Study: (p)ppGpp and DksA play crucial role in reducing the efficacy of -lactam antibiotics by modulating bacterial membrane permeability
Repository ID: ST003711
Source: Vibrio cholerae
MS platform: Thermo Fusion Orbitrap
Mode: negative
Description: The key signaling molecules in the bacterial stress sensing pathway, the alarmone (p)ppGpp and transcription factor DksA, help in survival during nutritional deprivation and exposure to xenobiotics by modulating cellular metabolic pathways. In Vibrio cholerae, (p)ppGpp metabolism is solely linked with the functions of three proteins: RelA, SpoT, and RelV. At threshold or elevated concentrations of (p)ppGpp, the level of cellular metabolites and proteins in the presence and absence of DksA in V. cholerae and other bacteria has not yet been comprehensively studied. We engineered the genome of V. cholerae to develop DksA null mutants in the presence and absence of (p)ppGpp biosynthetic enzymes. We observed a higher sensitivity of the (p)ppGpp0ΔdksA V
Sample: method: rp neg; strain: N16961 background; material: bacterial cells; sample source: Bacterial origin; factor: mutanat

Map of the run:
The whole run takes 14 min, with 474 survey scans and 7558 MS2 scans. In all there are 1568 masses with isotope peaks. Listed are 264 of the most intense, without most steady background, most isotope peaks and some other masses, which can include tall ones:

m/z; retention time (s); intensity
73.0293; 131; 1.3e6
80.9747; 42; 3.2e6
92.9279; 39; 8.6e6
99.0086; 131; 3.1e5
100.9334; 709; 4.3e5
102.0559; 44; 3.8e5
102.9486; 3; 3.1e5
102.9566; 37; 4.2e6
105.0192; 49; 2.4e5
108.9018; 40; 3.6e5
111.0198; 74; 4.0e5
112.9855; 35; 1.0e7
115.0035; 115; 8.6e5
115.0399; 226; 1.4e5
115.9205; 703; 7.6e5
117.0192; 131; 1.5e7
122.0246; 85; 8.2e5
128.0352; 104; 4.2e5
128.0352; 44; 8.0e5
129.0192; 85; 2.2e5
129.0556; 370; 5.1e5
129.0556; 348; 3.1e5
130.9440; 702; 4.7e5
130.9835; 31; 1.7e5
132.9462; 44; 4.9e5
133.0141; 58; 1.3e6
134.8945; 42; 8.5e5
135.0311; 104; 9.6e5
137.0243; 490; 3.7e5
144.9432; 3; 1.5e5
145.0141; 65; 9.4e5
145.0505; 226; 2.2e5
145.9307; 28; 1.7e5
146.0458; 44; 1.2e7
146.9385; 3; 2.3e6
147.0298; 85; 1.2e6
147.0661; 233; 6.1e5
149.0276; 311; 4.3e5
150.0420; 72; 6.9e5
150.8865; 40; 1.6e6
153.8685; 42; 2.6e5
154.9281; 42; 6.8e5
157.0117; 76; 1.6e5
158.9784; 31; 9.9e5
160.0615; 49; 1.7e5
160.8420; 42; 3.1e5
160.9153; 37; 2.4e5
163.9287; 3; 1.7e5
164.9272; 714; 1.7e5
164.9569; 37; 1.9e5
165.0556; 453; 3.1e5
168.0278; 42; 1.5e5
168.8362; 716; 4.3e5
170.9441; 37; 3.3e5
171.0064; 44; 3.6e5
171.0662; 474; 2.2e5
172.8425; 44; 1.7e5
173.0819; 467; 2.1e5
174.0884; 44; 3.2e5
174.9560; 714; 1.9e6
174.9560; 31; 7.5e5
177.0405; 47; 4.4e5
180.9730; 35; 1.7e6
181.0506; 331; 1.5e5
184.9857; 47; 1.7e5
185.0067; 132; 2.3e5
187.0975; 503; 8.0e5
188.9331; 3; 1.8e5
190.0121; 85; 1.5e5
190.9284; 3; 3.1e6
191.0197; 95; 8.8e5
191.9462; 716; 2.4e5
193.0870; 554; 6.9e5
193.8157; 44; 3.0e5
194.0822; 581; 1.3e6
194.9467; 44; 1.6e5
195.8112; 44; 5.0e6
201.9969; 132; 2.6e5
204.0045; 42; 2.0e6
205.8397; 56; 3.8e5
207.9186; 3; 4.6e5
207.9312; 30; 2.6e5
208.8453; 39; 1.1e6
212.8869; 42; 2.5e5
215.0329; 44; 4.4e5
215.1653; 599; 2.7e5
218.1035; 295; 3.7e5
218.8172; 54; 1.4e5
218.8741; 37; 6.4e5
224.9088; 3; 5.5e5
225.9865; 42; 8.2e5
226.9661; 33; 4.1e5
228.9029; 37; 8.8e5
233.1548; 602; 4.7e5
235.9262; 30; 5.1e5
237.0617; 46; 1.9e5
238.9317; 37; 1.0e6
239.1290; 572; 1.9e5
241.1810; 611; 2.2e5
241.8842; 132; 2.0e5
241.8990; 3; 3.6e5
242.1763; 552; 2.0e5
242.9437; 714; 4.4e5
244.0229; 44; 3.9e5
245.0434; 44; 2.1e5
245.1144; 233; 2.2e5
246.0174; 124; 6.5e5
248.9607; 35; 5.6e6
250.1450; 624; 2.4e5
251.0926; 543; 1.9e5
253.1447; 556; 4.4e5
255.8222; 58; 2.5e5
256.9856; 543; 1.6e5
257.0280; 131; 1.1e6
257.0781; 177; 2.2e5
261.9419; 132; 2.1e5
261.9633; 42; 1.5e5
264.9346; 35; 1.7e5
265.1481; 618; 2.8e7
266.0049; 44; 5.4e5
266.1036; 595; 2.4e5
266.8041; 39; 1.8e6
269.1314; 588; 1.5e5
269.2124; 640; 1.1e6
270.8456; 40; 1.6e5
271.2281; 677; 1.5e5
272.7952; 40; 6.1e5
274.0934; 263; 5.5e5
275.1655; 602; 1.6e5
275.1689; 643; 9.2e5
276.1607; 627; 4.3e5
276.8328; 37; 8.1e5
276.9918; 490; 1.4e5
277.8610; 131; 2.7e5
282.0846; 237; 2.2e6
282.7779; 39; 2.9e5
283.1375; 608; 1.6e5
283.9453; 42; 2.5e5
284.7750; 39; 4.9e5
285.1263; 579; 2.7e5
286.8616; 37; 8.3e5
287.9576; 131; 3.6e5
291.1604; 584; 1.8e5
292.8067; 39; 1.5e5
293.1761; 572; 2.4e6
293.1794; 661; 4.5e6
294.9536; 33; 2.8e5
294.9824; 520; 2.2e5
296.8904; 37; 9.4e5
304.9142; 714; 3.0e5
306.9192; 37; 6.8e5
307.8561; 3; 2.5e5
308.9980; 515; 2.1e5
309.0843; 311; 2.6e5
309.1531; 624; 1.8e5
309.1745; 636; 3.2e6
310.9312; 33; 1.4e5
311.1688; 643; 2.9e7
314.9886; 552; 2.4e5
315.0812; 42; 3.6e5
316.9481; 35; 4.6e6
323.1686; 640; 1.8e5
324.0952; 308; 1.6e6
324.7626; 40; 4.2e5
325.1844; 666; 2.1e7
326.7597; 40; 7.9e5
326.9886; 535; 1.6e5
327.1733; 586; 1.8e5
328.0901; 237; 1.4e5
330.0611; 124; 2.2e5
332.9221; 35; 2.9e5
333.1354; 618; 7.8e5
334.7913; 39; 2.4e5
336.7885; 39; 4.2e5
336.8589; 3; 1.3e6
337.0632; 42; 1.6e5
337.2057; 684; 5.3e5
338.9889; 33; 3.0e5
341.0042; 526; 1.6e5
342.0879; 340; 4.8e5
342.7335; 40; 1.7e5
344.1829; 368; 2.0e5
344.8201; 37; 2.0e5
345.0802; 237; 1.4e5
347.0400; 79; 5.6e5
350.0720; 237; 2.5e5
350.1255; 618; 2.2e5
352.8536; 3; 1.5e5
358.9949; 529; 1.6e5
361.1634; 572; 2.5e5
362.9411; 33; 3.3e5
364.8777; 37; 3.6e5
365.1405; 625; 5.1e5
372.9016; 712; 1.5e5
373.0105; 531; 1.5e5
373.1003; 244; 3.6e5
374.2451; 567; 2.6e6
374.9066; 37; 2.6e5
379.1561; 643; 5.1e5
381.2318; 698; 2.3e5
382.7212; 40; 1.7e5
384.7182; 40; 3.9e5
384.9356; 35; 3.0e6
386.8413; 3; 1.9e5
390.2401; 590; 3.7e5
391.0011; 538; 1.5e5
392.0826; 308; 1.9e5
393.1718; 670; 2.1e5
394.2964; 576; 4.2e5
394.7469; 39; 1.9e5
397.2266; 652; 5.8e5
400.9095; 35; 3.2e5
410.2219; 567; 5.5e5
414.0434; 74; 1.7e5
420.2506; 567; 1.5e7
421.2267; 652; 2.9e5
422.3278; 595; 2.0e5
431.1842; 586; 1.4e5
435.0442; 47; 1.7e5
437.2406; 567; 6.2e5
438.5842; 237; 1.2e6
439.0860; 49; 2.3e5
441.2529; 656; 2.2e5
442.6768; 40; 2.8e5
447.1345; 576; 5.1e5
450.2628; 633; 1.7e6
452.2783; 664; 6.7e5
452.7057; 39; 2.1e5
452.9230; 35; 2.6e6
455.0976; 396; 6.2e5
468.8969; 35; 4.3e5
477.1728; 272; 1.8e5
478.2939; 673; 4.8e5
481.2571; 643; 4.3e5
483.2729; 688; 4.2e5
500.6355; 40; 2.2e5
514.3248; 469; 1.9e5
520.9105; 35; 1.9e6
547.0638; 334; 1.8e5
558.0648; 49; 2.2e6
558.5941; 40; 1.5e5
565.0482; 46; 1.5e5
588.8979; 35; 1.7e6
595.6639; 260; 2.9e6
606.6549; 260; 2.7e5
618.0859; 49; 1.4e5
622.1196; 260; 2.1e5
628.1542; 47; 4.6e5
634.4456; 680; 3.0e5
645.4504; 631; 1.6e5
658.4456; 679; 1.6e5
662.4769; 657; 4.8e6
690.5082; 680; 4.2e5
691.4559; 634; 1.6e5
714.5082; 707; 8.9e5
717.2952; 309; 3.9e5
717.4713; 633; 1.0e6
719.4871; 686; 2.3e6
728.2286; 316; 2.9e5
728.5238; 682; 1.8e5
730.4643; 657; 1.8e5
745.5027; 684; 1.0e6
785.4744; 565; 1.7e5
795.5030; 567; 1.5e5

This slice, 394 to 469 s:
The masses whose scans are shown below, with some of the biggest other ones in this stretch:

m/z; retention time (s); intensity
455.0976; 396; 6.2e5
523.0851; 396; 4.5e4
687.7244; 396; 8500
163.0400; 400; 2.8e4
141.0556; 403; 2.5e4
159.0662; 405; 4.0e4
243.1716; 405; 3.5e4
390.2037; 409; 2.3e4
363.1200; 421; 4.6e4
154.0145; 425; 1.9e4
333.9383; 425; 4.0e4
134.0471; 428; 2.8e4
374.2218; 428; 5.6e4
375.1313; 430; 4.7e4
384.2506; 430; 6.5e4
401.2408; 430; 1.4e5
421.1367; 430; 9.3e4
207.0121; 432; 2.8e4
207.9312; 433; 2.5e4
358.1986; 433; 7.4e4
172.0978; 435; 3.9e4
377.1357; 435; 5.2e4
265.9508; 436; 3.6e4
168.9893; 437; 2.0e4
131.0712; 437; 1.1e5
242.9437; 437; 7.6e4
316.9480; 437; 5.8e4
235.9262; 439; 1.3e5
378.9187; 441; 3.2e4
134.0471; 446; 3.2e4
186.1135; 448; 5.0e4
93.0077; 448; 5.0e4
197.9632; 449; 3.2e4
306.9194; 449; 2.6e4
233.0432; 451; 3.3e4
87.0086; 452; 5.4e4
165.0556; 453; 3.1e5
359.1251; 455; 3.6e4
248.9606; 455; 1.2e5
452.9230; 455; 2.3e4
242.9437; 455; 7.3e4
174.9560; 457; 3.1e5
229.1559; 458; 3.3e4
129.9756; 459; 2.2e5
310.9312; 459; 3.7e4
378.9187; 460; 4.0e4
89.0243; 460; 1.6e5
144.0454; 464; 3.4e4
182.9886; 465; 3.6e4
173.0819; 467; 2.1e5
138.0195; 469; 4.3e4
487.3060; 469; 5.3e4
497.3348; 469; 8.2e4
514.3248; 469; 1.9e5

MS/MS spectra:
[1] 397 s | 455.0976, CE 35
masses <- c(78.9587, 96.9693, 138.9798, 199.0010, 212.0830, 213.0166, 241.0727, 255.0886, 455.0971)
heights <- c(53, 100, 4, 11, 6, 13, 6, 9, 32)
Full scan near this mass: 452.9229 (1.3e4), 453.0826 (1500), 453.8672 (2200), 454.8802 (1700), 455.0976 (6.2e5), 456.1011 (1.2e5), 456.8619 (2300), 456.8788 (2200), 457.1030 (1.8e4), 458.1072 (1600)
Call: flavin mononucleotide, C17H21N4O9P, [M-H]-, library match (level 2). SMILES Cc1cc2nc3c(O)nc(=O)nc-3n(CC(O)C(O)C(O)COP(=O)(O)O)c2cc1C.
Assigned peaks:
- 455.0971: precursor
- 255.0886: C13H11N4O2-
- 241.0727: C12H9N4O2-
- 213.0166: C5H10O7P-
- 212.0830: C12H10N3O-
- 199.0010: C4H8O7P-
- 138.9798: C2H4O5P-
- 96.9693: H2O4P- dihydrogen phosphate
- 78.9587: O3P- metaphosphate

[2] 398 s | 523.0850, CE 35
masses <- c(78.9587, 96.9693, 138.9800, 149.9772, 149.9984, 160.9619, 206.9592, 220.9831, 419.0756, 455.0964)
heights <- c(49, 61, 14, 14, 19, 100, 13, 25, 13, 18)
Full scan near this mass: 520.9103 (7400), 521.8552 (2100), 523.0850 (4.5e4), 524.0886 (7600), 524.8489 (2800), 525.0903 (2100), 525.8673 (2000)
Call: Appears at about the same time as scan 1, and together they fit one molecule, C17H21N4O9P, as [M-H]- there and [M-H+HCOONa]- here. That would make the ion C18H21N4NaO11P-.
Assigned peaks:
- 455.0964: C17H20N4O9P- (CHNaO2 lost)
- 419.0756: C17H16N4O7P-
- 220.9831: C4H7NaO7P-
- 160.9619: C2H3NaO5P-
- 138.9800: C2H4O5P-
- 96.9693: H2O4P-
- 78.9587: O3P-

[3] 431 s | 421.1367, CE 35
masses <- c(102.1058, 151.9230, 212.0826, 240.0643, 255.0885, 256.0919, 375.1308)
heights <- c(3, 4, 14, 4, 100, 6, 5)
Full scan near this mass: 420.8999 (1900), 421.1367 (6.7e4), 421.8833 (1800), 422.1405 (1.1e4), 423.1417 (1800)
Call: Ion formula C18H21N4O8-; adduct and structure open. (p = 1.00). Likely class: Pteridines and derivatives.
Assigned peaks:
- 375.1308: C17H19N4O6- (CH2O2 lost)
- 255.0885: C13H11N4O2- (C5H10O6 lost)
- 212.0826: C12H10N3O-

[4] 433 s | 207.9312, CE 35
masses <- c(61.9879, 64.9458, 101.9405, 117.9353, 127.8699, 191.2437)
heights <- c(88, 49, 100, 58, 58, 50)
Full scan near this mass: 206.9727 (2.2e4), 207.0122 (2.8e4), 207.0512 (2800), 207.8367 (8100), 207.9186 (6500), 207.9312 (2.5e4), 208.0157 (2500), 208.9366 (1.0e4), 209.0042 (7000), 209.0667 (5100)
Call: Likely inorganic or metal-containing ion. (p = 0.80)

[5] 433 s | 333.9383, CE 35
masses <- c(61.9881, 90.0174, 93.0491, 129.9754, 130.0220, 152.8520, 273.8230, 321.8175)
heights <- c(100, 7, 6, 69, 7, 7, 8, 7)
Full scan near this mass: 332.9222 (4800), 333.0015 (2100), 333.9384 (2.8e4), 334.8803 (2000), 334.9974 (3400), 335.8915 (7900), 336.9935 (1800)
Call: Probably not a sample metabolite as such: salt cluster ion, C4NO7F6Na2-. A better scan would help confirm this. (p = 0.95)

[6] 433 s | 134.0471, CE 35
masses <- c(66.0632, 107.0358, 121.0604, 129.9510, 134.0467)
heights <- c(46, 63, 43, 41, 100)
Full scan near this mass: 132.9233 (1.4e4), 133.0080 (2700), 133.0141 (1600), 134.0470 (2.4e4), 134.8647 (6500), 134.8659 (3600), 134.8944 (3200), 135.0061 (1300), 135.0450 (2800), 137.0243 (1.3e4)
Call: Best ion formula, uncertain: C5H4N5-.

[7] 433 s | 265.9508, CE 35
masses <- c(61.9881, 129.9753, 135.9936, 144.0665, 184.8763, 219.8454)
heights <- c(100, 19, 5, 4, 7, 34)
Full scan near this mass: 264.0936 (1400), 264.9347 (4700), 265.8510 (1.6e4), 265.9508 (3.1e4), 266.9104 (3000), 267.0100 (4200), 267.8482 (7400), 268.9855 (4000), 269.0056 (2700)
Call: Probably not a sample metabolite as such: salt cluster ion, C3H3NO9Na3-. (p = 0.97)

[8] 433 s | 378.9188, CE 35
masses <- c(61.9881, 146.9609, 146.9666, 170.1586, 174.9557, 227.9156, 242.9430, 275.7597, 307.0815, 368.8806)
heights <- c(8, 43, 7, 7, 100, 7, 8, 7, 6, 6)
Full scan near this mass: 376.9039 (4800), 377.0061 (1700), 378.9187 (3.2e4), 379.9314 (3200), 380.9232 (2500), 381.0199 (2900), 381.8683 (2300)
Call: Likely inorganic or metal-containing ion. A better scan would help confirm this. (p = 0.78)

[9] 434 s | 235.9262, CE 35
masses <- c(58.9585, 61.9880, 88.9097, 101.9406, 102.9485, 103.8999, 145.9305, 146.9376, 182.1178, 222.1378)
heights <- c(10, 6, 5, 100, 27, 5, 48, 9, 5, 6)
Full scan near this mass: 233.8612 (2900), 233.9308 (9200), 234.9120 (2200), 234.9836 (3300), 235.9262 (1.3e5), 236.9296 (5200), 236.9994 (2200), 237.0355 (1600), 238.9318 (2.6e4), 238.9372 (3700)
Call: Likely inorganic or metal-containing ion. (p = 0.80)

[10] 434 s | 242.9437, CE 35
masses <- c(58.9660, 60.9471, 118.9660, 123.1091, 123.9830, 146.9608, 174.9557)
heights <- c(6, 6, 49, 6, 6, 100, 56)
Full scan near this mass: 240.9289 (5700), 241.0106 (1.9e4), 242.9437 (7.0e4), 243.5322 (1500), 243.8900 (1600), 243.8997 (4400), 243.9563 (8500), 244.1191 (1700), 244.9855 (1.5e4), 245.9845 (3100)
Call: Likely inorganic or metal-containing ion. (p = 0.80)

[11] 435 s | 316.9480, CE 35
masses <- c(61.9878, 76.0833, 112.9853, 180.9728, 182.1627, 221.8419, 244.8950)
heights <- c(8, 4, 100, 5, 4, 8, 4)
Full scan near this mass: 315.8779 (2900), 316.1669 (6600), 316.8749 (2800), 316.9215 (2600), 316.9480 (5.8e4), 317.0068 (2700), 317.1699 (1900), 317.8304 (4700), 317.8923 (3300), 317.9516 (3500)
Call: Likely inorganic or metal-containing ion. (p = 0.80)

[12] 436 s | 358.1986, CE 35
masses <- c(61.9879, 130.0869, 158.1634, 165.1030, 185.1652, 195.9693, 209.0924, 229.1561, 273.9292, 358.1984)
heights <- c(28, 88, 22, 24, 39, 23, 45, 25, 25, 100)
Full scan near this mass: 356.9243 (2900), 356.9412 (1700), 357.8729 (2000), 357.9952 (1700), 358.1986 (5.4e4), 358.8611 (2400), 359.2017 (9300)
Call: Best ion formula, uncertain: C16H28N3O6-. (p = 0.71).
Assigned peaks:
- 358.1984: precursor
- 229.1561: C11H21N2O3- (C5H7NO3 lost)
- 209.0924: C10H13N2O3- (C6H15NO3 lost)
- 185.1652: C10H21N2O- (C6H7NO5 lost)
- 165.1030: C9H13N2O- (C7H15NO5 lost)
- 130.0869: C6H12NO2-

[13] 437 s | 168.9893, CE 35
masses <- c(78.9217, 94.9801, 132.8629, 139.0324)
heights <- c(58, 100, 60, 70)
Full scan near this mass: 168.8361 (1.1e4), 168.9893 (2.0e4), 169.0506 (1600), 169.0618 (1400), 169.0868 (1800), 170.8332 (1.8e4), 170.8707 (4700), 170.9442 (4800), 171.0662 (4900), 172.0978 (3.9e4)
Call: Likely inorganic or metal-containing ion. (p = 0.65)

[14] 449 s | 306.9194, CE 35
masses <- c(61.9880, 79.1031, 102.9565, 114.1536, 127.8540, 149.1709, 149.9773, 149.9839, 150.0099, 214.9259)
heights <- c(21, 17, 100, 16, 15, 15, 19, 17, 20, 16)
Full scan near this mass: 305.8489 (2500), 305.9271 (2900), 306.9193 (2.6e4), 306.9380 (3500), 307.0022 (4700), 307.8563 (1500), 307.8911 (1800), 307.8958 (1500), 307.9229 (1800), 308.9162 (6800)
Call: Probably not a sample metabolite as such: salt cluster ion, C4O4ClF6Na2-. A better scan would help confirm this. (p = 0.92)

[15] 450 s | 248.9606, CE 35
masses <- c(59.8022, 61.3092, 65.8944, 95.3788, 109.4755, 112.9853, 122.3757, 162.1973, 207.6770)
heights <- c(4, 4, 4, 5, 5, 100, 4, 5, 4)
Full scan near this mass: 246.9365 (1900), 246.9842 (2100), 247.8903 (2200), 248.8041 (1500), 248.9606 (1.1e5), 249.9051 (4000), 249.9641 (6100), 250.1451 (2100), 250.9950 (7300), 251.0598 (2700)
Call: Likely inorganic or metal-containing ion. A better scan would help confirm this. (p = 0.78)

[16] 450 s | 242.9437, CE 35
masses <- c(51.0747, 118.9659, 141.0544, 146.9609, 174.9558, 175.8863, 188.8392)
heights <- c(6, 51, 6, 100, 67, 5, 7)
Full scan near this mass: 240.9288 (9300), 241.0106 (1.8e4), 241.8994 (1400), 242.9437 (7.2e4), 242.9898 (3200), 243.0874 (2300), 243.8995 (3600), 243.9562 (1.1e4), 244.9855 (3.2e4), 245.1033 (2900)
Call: Likely inorganic or metal-containing ion. A better scan would help confirm this. (p = 0.78)

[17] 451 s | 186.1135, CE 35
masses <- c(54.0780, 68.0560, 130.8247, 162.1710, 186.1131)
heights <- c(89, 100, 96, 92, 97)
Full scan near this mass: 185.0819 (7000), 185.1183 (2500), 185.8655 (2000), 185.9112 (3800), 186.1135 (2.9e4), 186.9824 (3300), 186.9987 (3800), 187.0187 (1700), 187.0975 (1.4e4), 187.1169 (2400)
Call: Best ion formula, uncertain: C9H16NO3-. Much of the strong signal is not assigned to this ion.

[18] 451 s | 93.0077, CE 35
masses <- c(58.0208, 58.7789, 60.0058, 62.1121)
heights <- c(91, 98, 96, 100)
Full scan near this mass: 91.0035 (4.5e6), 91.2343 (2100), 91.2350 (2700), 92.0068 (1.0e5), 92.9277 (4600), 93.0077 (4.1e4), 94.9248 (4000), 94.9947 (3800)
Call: Likely inorganic or metal-containing ion. A better scan would help confirm this. (p = 0.78)

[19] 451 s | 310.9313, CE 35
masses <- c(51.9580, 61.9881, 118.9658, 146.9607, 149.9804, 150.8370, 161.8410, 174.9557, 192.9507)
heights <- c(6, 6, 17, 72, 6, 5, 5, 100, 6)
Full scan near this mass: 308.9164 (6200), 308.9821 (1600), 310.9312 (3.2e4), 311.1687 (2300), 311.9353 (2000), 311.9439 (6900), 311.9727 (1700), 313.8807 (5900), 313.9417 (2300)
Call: Likely inorganic or metal-containing ion. (p = 0.80)

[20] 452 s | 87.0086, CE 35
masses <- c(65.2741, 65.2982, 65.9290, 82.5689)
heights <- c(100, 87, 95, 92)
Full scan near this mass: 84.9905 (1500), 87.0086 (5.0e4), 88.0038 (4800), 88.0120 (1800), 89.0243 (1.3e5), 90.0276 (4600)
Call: Ion formula C3H3O3-; adduct and structure open. Possibly formed in the source. Much of the strong signal is not assigned to this ion.

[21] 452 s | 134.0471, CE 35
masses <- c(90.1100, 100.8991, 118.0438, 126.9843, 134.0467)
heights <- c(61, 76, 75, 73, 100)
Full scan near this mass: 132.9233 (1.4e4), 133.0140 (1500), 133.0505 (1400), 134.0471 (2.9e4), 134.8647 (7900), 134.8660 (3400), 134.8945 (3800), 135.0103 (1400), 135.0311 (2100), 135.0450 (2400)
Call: Ion formula C5H4N5-; adduct and structure open. A better scan would help confirm this. Much of the strong signal is not assigned to this ion.

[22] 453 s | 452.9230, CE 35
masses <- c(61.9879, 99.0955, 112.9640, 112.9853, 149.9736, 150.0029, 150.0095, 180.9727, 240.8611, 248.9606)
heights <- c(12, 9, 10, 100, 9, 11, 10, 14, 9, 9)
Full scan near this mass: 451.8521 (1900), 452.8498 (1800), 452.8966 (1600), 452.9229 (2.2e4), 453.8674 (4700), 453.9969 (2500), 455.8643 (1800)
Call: Likely inorganic or metal-containing ion. (p = 0.80)

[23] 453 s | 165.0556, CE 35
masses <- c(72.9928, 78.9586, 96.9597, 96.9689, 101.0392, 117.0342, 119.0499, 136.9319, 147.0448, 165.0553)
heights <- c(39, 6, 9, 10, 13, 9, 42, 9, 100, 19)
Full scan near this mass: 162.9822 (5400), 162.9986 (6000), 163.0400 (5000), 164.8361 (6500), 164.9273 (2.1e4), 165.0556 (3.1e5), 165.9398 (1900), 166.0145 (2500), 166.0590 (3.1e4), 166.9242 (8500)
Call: Level 2: 3-phenyllactic acid | C9H10O3 | [M-H]- | O=C(O)C(O)Cc1ccccc1.
Assigned peaks:
- 165.0553: precursor
- 147.0448: C9H7O2- (H2O lost)
- 119.0499: C8H7O- (CH2O2 lost)
- 117.0342: C8H5O- (CH4O2 lost)
- 101.0392: C8H5- (CH2O2 + H2O lost)
- 72.9928: C2HO3- (C7H8 lost)

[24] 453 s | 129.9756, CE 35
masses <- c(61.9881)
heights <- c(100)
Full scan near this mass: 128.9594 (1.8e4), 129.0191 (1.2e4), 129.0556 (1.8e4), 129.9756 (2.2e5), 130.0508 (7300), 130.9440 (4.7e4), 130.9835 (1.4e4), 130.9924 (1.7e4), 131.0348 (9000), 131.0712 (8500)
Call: Likely inorganic or metal-containing ion. A better scan would help confirm this. (p = 0.78)

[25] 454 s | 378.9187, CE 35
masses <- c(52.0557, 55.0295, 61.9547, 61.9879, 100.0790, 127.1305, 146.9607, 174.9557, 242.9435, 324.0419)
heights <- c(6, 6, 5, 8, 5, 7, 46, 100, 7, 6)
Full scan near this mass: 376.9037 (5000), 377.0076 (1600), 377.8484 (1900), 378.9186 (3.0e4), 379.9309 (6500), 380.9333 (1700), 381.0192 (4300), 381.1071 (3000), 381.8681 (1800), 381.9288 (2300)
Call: Likely inorganic or metal-containing ion. (p = 0.80)

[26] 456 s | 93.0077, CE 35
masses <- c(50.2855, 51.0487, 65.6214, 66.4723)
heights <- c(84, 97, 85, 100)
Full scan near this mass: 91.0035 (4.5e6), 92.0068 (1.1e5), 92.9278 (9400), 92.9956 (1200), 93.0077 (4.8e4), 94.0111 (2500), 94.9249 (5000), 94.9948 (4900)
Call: Likely inorganic or metal-containing ion. A better scan would help confirm this. (p = 0.78)

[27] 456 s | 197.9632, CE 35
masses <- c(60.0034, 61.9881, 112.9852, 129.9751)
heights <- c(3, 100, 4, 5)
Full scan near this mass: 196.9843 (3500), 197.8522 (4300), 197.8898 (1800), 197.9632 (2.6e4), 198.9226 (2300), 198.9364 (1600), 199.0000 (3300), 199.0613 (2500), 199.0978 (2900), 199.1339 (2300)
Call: Probably not a sample metabolite as such: salt cluster ion, C2H2NO7Na2-. (p = 0.97)

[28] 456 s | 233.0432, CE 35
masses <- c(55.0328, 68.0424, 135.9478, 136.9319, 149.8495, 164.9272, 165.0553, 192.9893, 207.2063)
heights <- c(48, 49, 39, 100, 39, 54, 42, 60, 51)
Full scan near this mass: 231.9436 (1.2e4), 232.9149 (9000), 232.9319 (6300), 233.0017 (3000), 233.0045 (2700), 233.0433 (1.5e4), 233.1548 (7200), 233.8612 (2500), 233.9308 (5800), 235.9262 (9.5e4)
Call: Comes out with scan 23, and the two masses fit one molecule, C9H10O3, as [M-H]- there and [M-H+HCOONa]- here. That would make the ion C10H10NaO5-.

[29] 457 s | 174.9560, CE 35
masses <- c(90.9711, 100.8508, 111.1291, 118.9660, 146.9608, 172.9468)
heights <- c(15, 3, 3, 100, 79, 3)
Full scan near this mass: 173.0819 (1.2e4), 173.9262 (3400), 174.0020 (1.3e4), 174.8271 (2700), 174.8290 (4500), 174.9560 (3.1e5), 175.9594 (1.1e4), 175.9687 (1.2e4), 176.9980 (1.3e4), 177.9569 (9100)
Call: Probably not a sample metabolite as such: calcium adduct ion, CaC3H3O6-. (p = 0.89)

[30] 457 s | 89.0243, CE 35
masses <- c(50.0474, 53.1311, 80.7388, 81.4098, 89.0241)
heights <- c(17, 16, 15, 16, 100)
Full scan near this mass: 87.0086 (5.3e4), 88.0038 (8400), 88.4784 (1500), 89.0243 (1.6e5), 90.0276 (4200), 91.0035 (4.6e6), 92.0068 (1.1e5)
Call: Best ion formula, uncertain: C3H5O3-. Possibly formed in the source.

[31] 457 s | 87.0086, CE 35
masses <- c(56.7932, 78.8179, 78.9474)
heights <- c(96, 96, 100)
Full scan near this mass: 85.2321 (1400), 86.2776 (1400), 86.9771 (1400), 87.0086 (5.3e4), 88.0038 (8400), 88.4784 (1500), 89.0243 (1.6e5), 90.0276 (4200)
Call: Ion formula C3H3O3-; adduct and structure open. Possibly formed in the source. Much of the strong signal is not assigned to this ion.

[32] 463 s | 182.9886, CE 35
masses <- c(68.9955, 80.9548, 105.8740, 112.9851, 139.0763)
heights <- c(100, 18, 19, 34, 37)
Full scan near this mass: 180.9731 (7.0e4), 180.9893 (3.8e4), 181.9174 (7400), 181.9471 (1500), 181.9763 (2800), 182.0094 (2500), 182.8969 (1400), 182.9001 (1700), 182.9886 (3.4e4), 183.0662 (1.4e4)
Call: Ion formula C3HF6O2-; adduct and structure open. (p = 0.92).
Assigned peaks:
- 112.9851: C2F3O2- (CHF3 lost)
- 68.9955: CF3- (C2HF3O2 lost)

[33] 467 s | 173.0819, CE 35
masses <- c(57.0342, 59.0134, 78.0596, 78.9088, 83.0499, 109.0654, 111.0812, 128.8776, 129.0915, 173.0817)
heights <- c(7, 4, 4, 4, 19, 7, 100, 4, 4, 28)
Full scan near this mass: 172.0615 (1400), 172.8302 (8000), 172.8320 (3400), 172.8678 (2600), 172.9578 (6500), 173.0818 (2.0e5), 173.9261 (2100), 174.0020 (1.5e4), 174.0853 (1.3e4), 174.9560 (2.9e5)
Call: [M-H]-, C8H14O4, O=C(O)CCCCCCC(=O)O, Suberic acid [level 2]. Class: Lipids and lipid-like molecules > Fatty Acyls.
Assigned peaks:
- 173.0817: precursor
- 129.0915: C7H13O2- (CO2 lost)
- 111.0812: C7H11O- (CH2O3 lost)
- 109.0654: C7H9O- (CH2O2 + H2O lost)
- 83.0499: C5H7O- (C3H6O3 lost)
- 57.0342: C3H5O- (C5H8O3 lost)

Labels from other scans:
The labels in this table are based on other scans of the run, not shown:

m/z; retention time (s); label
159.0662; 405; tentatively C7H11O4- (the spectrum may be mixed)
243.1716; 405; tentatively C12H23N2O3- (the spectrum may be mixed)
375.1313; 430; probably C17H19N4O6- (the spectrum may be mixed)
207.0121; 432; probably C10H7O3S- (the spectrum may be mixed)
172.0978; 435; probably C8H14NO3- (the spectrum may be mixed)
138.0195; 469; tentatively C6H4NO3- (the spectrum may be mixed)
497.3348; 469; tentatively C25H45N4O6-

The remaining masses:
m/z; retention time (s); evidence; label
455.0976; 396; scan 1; putatively flavin mononucleotide, C17H21N4O9P [M-H]-
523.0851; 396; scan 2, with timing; probably [M-H+HCOONa]- of the molecule that gives 455.0976 (putatively flavin mononucleotide)
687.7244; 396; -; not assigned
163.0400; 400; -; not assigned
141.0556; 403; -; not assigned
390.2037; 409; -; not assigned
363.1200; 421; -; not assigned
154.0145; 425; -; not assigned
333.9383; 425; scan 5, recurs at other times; probably a salt cluster ion (perhaps background, or a peak's tail)
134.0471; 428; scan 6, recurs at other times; tentatively C5H4N5- (perhaps background, or a peak's tail)
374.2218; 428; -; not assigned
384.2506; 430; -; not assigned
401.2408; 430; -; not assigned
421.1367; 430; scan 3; C18H21N4O8-
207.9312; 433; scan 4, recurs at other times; probably an inorganic or metal-containing ion (perhaps background, or a peak's tail)
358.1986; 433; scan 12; tentatively C16H28N3O6-
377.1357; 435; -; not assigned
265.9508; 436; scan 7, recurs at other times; probably a salt cluster ion (perhaps background, or a peak's tail)
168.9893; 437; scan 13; probably an inorganic or metal-containing ion
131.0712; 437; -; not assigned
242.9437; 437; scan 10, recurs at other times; probably an inorganic or metal-containing ion (perhaps background, or a peak's tail)
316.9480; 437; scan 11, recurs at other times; probably an inorganic or metal-containing ion (perhaps background, or a peak's tail)
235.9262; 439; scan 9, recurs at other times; probably an inorganic or metal-containing ion (perhaps background, or a peak's tail)
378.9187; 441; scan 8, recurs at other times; probably an inorganic or metal-containing ion (perhaps background, or a peak's tail)
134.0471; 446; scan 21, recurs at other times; probably C5H4N5- (the spectrum may be mixed) (perhaps background, or a peak's tail)
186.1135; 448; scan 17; tentatively C9H16NO3- (the spectrum may be mixed)
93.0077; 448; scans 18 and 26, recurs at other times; probably an inorganic or metal-containing ion (perhaps background, or a peak's tail)
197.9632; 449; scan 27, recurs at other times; probably a salt cluster ion (perhaps background, or a peak's tail)
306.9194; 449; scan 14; probably a salt cluster ion
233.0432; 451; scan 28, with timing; probably [M-H+HCOONa]- of the molecule that gives 165.0556 (putatively 3-phenyllactic acid)
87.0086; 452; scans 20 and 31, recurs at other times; probably C3H3O3- (the spectrum may be mixed) (perhaps background, or a peak's tail)
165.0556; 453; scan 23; putatively 3-phenyllactic acid, C9H10O3 [M-H]-
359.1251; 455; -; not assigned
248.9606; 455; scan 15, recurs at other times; probably an inorganic or metal-containing ion (perhaps background, or a peak's tail)
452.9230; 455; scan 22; probably an inorganic or metal-containing ion
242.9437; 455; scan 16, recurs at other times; probably an inorganic or metal-containing ion (perhaps background, or a peak's tail)
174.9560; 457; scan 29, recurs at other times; probably a calcium adduct ion (perhaps background, or a peak's tail)
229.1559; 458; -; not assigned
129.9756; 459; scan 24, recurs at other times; probably an inorganic or metal-containing ion (perhaps background, or a peak's tail)
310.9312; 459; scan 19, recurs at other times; probably an inorganic or metal-containing ion (perhaps background, or a peak's tail)
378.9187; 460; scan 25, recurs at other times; probably an inorganic or metal-containing ion (perhaps background, or a peak's tail)
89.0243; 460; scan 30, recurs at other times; tentatively C3H5O3- (perhaps background, or a peak's tail)
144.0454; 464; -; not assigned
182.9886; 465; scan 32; C3HF6O2-
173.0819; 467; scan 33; putatively Suberic acid, C8H14O4 [M-H]-
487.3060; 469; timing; probably [M+Cl]- of the molecule that gives 497.3348 (tentatively C24H44N4O4)
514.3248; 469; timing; probably [M+NO3]- of the molecule that gives 497.3348 (tentatively C24H44N4O4)

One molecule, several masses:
- At 396 s, 2 masses probably come from one molecule, putatively flavin mononucleotide (C17H21N4O9P): 455.0976 [M-H]- and 523.0851 [M-H+HCOONa]-.
- At 453 s, 2 masses probably come from one molecule, putatively 3-phenyllactic acid (C9H10O3): 165.0556 [M-H]- and 233.0432 [M-H+HCOONa]-.
- At 469 s, 3 masses probably come from one molecule, C24H44N4O4: 497.3348 [M+HCOO]-, 487.3060 [M+Cl]- and 514.3248 [M+NO3]-.